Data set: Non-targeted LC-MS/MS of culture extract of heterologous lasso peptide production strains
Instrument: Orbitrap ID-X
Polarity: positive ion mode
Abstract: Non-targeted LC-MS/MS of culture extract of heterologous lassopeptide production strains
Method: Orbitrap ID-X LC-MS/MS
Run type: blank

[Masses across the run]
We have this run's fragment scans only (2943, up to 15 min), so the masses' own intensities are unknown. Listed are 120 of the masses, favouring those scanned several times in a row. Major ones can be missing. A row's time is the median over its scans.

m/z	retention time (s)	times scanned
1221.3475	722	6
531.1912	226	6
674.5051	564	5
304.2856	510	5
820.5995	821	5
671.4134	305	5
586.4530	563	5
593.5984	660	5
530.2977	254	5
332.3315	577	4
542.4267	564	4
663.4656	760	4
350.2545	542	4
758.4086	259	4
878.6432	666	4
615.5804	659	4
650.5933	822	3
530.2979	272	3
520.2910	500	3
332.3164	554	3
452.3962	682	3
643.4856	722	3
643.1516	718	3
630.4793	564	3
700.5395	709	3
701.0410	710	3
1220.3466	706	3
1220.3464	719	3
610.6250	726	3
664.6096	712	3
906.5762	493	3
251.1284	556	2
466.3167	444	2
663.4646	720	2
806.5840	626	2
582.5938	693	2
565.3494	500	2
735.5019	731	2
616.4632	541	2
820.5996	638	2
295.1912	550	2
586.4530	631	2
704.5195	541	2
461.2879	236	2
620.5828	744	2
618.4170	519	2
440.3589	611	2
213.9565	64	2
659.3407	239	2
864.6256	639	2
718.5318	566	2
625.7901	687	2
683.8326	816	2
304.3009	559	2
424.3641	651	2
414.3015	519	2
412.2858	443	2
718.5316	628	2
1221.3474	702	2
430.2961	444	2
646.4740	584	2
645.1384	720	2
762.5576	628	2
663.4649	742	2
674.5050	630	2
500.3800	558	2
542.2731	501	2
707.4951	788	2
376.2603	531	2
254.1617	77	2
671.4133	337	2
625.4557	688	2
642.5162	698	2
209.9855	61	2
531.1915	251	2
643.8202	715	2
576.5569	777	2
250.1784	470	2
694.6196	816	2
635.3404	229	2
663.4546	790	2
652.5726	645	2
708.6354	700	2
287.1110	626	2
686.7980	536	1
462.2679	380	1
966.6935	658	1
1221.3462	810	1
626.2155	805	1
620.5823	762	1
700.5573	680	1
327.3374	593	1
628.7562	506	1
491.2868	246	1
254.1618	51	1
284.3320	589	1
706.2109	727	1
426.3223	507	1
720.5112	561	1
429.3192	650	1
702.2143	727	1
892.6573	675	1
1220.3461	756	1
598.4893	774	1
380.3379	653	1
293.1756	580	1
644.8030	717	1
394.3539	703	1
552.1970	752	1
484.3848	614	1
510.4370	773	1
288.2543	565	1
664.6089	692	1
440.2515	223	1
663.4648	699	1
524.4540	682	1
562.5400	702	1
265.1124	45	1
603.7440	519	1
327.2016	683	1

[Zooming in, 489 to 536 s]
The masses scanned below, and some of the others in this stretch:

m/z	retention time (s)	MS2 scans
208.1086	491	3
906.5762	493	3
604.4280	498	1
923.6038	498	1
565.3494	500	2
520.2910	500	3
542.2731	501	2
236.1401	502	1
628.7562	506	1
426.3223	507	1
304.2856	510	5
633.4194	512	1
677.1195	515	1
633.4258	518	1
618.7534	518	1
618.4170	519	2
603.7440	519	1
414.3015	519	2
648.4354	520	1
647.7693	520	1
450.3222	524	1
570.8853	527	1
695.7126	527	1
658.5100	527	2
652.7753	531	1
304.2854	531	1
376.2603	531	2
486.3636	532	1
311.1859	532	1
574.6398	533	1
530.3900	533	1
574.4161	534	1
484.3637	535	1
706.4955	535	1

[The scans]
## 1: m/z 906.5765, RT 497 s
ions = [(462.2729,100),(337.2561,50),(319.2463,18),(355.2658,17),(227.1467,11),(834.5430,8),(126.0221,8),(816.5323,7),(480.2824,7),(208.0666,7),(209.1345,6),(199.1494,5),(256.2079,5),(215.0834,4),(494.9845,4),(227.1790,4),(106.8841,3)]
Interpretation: Composition C50H84NO11S+; not identified further.

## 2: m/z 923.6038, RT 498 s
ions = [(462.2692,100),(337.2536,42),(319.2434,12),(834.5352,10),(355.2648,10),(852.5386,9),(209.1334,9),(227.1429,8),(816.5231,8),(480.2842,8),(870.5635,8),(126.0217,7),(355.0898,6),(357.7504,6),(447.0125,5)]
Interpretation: Ion formula probably C50H87N2O11S+. This ion alone may not settle the call.
Fragment ions:
126.0217 C2H8NO3S+
209.1334 C16H17+
227.1429 C16H19O+
355.0898 C22H15N2OS+
462.2692 C22H40NO9+
816.5231 C46H74NO11+
834.5352 C50H76NO7S+

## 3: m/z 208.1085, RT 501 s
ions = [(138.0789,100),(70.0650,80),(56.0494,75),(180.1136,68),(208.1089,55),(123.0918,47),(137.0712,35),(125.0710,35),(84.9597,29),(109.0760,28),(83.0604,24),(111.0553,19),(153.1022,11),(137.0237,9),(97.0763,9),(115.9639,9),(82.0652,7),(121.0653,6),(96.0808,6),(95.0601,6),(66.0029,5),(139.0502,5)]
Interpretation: Ion formula probably C10H14N3O2+.
Fragment ions:
56.0494 C3H6N+
70.0650 C4H8N+
82.0652 C5H8N+
83.0604 C4H7N2+
95.0601 C5H7N2+
96.0808 C6H10N+
97.0763 C5H9N2+
109.0760 C6H9N2+
111.0553 C5H7N2O+
121.0653 C8H9O+
123.0918 C7H11N2+
125.0710 C6H9N2O+
137.0712 C7H9N2O+
138.0789 C7H10N2O+•
139.0502 C6H7N2O2+
153.1022 C8H13N2O+
180.1136 C9H14N3O+
208.1089 C10H14N3O2+ (precursor)

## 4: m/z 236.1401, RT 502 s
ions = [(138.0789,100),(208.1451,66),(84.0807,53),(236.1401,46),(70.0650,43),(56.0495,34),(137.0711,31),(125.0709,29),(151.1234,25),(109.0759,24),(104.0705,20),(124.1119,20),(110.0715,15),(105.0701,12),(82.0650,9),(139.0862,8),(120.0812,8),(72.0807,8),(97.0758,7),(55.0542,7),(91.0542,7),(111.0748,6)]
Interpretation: Ion formula probably C12H18N3O2+. The call may need more than this one scan.
Fragment ions:
55.0542 C4H7+
56.0495 C3H6N+
70.0650 C4H8N+
72.0807 C4H10N+
82.0650 C5H8N+
84.0807 C5H10N+
91.0542 C7H7+
97.0758 C5H9N2+
104.0705 C4H10NO2+
105.0701 C8H9+
109.0759 C6H9N2+
110.0715 C5H8N3+
120.0812 C8H10N+
124.1119 C8H14N+
125.0709 C6H9N2O+
137.0711 C7H9N2O+
138.0789 C7H10N2O+•
139.0862 C7H11N2O+
151.1234 C9H15N2+
208.1451 C11H18N3O+
236.1401 C12H18N3O2+ (precursor)

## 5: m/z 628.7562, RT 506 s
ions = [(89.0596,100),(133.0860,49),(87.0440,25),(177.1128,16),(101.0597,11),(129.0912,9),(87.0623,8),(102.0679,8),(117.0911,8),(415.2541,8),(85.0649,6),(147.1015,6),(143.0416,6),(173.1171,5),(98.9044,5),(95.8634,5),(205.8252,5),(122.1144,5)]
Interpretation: Fragments with one fitting formula: 173.1171 C9H17O3+, 147.1015 C7H15O3+, 129.0912 C7H13O2+, 117.0911 C6H13O2+, 101.0597 C5H9O2+, 89.0596 C4H9O2+, 87.0440 C4H7O2+, 85.0649 C5H9O+. Commonly read as 89.0596 (polyethylene glycol unit), though other structures fit.

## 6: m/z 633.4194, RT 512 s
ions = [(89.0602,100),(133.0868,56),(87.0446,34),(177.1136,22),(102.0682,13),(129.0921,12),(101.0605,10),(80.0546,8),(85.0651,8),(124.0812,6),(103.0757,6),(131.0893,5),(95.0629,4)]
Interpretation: Fragments with one fitting formula: 103.0757 C5H11O2+, 85.0651 C5H9O+.

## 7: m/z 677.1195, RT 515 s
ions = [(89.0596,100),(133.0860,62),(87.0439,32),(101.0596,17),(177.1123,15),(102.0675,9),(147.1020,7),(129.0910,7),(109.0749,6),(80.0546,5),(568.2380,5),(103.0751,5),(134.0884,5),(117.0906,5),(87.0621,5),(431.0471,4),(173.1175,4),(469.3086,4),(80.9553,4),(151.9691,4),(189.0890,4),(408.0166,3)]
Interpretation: Fragments with one fitting formula: 147.1020 C7H15O3+, 129.0910 C7H13O2+, 101.0596 C5H9O2+, 89.0596 C4H9O2+, 87.0439 C4H7O2+. Commonly read as 89.0596 (polyethylene glycol unit), though other structures fit. Formula candidates: C26H29O21+, score 0.36.

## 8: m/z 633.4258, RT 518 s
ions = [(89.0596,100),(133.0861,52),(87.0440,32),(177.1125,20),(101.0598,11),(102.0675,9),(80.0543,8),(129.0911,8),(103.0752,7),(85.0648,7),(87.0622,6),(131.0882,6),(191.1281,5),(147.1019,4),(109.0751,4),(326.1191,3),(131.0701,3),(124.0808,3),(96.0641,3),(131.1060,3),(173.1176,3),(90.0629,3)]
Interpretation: Fragments with one fitting formula: 129.0911 C7H13O2+, 103.0752 C5H11O2+, 101.0598 C5H9O2+, 89.0596 C4H9O2+, 87.0440 C4H7O2+, 85.0648 C5H9O+. Commonly read as 89.0596 (polyethylene glycol unit), though other structures fit.

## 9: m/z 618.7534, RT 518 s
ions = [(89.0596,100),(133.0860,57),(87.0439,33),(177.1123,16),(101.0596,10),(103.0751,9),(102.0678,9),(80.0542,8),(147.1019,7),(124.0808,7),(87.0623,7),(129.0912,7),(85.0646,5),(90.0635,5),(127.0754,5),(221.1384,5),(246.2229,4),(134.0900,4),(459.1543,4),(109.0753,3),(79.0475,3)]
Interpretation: Fragments with one fitting formula: 147.1019 C7H15O3+, 129.0912 C7H13O2+, 103.0751 C5H11O2+, 101.0596 C5H9O2+, 89.0596 C4H9O2+, 87.0439 C4H7O2+. Commonly read as 89.0596 (polyethylene glycol unit), though other structures fit.

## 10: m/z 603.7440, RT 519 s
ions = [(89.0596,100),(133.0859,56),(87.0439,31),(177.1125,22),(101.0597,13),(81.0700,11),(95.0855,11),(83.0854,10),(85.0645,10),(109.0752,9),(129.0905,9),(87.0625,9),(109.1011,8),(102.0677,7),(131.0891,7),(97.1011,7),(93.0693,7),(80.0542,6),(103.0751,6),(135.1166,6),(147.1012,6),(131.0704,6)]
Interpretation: Fragments with one fitting formula: 147.1012 C7H15O3+, 135.1166 C10H15+, 131.0704 C6H11O3+, 129.0905 C7H13O2+, 109.1011 C8H13+, 103.0751 C5H11O2+, 101.0597 C5H9O2+, 97.1011 C7H13+, 95.0855 C7H11+, 89.0596 C4H9O2+, 87.0439 C4H7O2+, 85.0645 C5H9O+, 83.0854 C6H11+, 81.0700 C6H9+. Commonly read as 89.0596 (polyethylene glycol unit), though other structures fit.

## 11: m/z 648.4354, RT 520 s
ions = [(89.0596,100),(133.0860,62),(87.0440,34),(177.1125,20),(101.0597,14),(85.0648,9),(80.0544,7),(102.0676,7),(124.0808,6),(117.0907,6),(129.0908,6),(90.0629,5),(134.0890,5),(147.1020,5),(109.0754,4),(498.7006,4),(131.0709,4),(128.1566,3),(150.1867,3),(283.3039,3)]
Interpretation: Fragments with one fitting formula: 129.0908 C7H13O2+, 117.0907 C6H13O2+, 101.0597 C5H9O2+, 89.0596 C4H9O2+, 87.0440 C4H7O2+, 85.0648 C5H9O+. Commonly read as 89.0596 (polyethylene glycol unit), though other structures fit.

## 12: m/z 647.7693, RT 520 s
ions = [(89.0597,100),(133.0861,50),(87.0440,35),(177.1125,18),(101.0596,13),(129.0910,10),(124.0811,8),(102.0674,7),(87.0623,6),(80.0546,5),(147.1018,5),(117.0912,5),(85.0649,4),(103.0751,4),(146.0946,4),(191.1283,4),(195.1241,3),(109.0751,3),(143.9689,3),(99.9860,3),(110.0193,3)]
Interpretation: Fragments with one fitting formula: 147.1018 C7H15O3+, 129.0910 C7H13O2+, 117.0912 C6H13O2+, 101.0596 C5H9O2+, 89.0597 C4H9O2+, 87.0440 C4H7O2+. Commonly read as 89.0597 (polyethylene glycol unit), though other structures fit.

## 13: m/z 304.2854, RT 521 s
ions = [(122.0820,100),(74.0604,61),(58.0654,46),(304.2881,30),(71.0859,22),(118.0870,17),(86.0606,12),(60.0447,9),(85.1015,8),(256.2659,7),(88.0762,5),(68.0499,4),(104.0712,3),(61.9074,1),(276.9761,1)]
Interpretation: C17H38NO3+; most likely C17H37NO3 as [M+H]+. No structure assigned.
Fragment ions:
58.0654 C3H8N+
60.0447 C2H6NO+
71.0859 C5H11+
74.0604 C3H8NO+
85.1015 C6H13+
86.0606 C4H8NO+
88.0762 C4H10NO+
118.0870 C5H12NO2+
122.0820 C4H12NO3+
304.2881 C17H38NO3+ (precursor)
Candidates for C17H37NO3 [M+H]+, with the chance of each:
N,N-bis(2-hydroxyethyl)tridecan-1-amine oxide, CCCCCCCCCCCCC[N+]([O-])(CCO)CCO, p=51%
CCCCCCCCCCCC(C)[N+]([O-])(CCO)CCO (in silico), p=3%
none of these, p=46%

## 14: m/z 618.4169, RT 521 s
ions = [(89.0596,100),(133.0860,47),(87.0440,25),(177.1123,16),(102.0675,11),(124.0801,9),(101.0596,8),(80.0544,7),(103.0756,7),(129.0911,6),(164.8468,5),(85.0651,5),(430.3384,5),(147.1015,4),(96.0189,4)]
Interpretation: Fragments with one fitting formula: 129.0911 C7H13O2+, 103.0756 C5H11O2+, 101.0596 C5H9O2+, 89.0596 C4H9O2+, 87.0440 C4H7O2+. Commonly read as 89.0596 (polyethylene glycol unit), though other structures fit.

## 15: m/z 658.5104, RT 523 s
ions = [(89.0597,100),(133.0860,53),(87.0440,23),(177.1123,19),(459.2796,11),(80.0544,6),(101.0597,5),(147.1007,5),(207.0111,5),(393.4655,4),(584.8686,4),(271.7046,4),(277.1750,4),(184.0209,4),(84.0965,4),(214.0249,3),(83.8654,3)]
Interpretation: C33H72NO11+; most likely C33H68O11 as [M+NH4]+. No structure assigned.
Fragment ions:
87.0440 C4H7O2+
89.0597 C4H9O2+
101.0597 C5H9O2+
147.1007 C7H15O3+
459.2796 C20H43O11+
Candidates for C33H68O11 [M+NH4]+, with the chance of each:
C13-Alcohol-10-ethoxylate, CCCCCCCCCCCCCOCCOCCOCCOCCOCCOCCOCCOCCOCCOCCO, p=23%
CCCCCCCCCCCC(C)OCCOCCOCCOCCOCCOCCOCCOCCOCCOCCO, p=20%
CC(C)CCCCCCCCCCOCCOCCOCCOCCOCCOCCOCCOCCOCCOCCO, p=5%
none of these, p=52%

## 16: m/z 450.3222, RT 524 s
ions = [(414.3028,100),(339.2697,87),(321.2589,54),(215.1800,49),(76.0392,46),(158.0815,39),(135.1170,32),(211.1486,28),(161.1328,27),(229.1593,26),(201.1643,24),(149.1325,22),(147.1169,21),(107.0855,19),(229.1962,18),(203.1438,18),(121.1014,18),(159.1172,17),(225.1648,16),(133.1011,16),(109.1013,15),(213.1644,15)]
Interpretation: Composition C26H44NO5+; not identified further.
Fragment ions:
76.0392 C2H6NO2+
107.0855 C8H11+
109.1013 C8H13+
121.1014 C9H13+
135.1170 C10H15+
147.1169 C11H15+
149.1325 C11H17+
158.0815 C7H12NO3+
159.1172 C12H15+
161.1328 C12H17+
201.1643 C15H21+
203.1438 C14H19O+
211.1486 C16H19+
213.1644 C16H21+
215.1800 C16H23+
229.1593 C16H21O+

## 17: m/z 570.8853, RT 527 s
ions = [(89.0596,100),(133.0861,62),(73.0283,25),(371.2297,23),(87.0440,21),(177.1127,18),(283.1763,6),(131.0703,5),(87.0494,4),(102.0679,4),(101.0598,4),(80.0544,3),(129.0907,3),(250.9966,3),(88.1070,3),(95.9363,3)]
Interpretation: Fragments with one fitting formula: 89.0596 C4H9O2+, 87.0440 C4H7O2+, 73.0283 C3H5O2+. Commonly read as 89.0596 (polyethylene glycol unit), though other structures fit.

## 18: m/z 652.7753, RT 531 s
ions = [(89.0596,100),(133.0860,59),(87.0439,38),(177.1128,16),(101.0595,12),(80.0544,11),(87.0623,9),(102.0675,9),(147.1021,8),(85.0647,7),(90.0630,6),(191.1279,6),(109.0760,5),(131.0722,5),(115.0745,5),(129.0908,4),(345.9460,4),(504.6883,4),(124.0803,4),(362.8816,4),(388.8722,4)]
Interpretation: Fragments with one fitting formula: 109.0760 C6H9N2+, 101.0595 C5H9O2+, 89.0596 C4H9O2+, 87.0439 C4H7O2+, 85.0647 C5H9O+. Commonly read as 89.0596 (polyethylene glycol unit), though other structures fit.

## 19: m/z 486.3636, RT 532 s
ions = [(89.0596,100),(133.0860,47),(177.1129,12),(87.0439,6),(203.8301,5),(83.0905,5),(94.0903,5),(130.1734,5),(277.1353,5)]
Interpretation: Tentatively CCCCCCCOCCOCCOCCOCCOCCOCCOCCOCCO (C23H48O9, [M+NH4]+).
Fragment ions:
87.0439 C4H7O2+
89.0596 C4H9O2+
Candidates for C23H48O9 [M+NH4]+, with the chance of each:
CCCCCCCOCCOCCOCCOCCOCCOCCOCCOCCO, p=50%
CCC(C)CCCOCCOCCOCCOCCOCCOCCOCCOCCO, p=7%
none of these, p=43%

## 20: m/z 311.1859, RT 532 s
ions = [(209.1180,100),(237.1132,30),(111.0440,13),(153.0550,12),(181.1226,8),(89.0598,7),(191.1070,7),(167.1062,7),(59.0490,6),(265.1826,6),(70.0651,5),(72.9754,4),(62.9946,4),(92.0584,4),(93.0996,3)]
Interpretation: C17H27O5+; most likely C17H26O5 as [M+H]+. No structure assigned.
Fragment ions:
59.0490 C3H7O+
111.0440 C6H7O2+
153.0550 C8H9O3+
167.1062 C10H15O2+
181.1226 C11H17O2+
191.1070 C12H15O2+
209.1180 C12H17O3+

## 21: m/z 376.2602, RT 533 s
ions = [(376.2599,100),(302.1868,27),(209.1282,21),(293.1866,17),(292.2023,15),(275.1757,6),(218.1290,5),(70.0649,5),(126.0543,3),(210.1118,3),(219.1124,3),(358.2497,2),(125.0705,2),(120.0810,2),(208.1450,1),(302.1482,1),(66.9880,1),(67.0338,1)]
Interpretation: Tentatively CC(C)(C)C(=O)Nc1cc(NC(=O)C(C)(C)C)cc(NC(=O)C(C)(C)C)c1 (C21H33N3O3, [M+H]+). Class: Benzene and substituted derivatives.
Fragment ions:
70.0649 C4H8N+
120.0810 C8H10N+
125.0705 C6H9N2O+
126.0543 C6H8NO2+
208.1450 C11H18N3O+
209.1282 C11H17N2O2+
210.1118 C11H16NO3+
218.1290 C12H16N3O+
219.1124 C12H15N2O2+
275.1757 C16H23N2O2+
292.2023 C16H26N3O2+
293.1866 C16H25N2O3+
302.1868 C17H24N3O2+
358.2497 C21H32N3O2+
376.2599 C21H34N3O3+ (precursor)
Candidates for C21H33N3O3 [M+H]+, with the chance of each:
CC(C)(C)C(=O)Nc1cc(NC(=O)C(C)(C)C)cc(NC(=O)C(C)(C)C)c1, p=69%
none of these, p=31%

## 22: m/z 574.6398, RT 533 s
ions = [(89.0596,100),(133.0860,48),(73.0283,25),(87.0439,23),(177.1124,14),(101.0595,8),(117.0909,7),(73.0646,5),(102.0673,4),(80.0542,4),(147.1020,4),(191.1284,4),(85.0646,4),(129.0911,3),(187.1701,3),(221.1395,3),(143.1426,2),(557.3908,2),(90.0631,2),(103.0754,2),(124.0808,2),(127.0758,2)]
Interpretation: Fragments with one fitting formula: 117.0909 C6H13O2+, 101.0595 C5H9O2+, 89.0596 C4H9O2+, 87.0439 C4H7O2+, 73.0646 C4H9O+, 73.0283 C3H5O2+. Commonly read as 89.0596 (polyethylene glycol unit), though other structures fit.

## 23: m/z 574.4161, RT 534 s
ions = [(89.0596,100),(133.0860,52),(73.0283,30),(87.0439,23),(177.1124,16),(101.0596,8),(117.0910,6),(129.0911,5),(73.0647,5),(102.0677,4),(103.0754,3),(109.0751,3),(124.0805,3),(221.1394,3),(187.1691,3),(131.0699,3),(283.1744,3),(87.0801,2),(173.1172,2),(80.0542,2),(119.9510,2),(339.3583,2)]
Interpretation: Tentatively CCCCCCCOCCOCCOCCOCCOCCOCCOCCOCCOCCOCCO (C27H56O11, [M+NH4]+).
Fragment ions:
73.0283 C3H5O2+
73.0647 C4H9O+
87.0439 C4H7O2+
89.0596 C4H9O2+
101.0596 C5H9O2+
117.0910 C6H13O2+
129.0911 C7H13O2+
Candidates for C27H56O11 [M+NH4]+, with the chance of each:
CCCCCCCOCCOCCOCCOCCOCCOCCOCCOCCOCCOCCO, p=50%
none of these, p=50%

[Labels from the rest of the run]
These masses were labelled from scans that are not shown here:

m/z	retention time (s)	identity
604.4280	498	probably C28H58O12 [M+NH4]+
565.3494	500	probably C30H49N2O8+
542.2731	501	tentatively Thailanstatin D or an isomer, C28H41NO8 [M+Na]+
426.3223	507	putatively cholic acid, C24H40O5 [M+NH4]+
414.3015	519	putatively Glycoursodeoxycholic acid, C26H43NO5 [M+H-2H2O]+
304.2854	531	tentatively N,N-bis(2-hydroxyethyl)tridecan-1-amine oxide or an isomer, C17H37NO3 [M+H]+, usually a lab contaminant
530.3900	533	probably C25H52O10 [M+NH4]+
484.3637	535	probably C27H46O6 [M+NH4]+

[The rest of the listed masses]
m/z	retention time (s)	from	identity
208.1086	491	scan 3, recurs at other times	tentatively C10H14N3O2+ (perhaps background, or a peak's tail)
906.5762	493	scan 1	probably C50H84NO11S+
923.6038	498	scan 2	tentatively C50H87N2O11S+
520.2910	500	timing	probably [M+H]+ of the molecule that gives 542.2731 (tentatively Thailanstatin D or an isomer)
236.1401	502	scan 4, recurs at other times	tentatively C12H18N3O2+ (perhaps background, or a peak's tail)
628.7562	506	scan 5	unknown
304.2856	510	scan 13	probably C17H37NO3 [M+H]+
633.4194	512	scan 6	unknown
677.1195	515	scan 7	unknown
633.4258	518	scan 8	unknown
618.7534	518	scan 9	unknown
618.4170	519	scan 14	unknown
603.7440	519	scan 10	unknown
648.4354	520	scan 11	unknown
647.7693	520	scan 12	unknown
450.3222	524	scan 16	C26H44NO5+
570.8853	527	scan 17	unknown
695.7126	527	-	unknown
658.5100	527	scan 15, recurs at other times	probably C33H68O11 [M+NH4]+ (perhaps background, or a peak's tail)
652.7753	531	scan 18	unknown
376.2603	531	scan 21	tentatively CC(C)(C)C(=O)Nc1cc(NC(=O)C(C)(C)C)cc(NC(=O)C(C)(C)C)c1, C21H33N3O3 [M+H]+, usually a lab contaminant
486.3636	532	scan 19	tentatively CCCCCCCOCCOCCOCCOCCOCCOCCOCCOCCO, C23H48O9 [M+NH4]+, usually a lab contaminant
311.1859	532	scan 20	probably C17H26O5 [M+H]+
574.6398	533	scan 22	unknown
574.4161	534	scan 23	tentatively CCCCCCCOCCOCCOCCOCCOCCOCCOCCOCCOCCOCCO, C27H56O11 [M+NH4]+, usually a lab contaminant
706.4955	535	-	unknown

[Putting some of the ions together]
- At 501 s, 2 masses probably come from one molecule, tentatively Thailanstatin D or an isomer (C28H41NO8): 542.2731 [M+Na]+ and 520.2910 [M+H]+.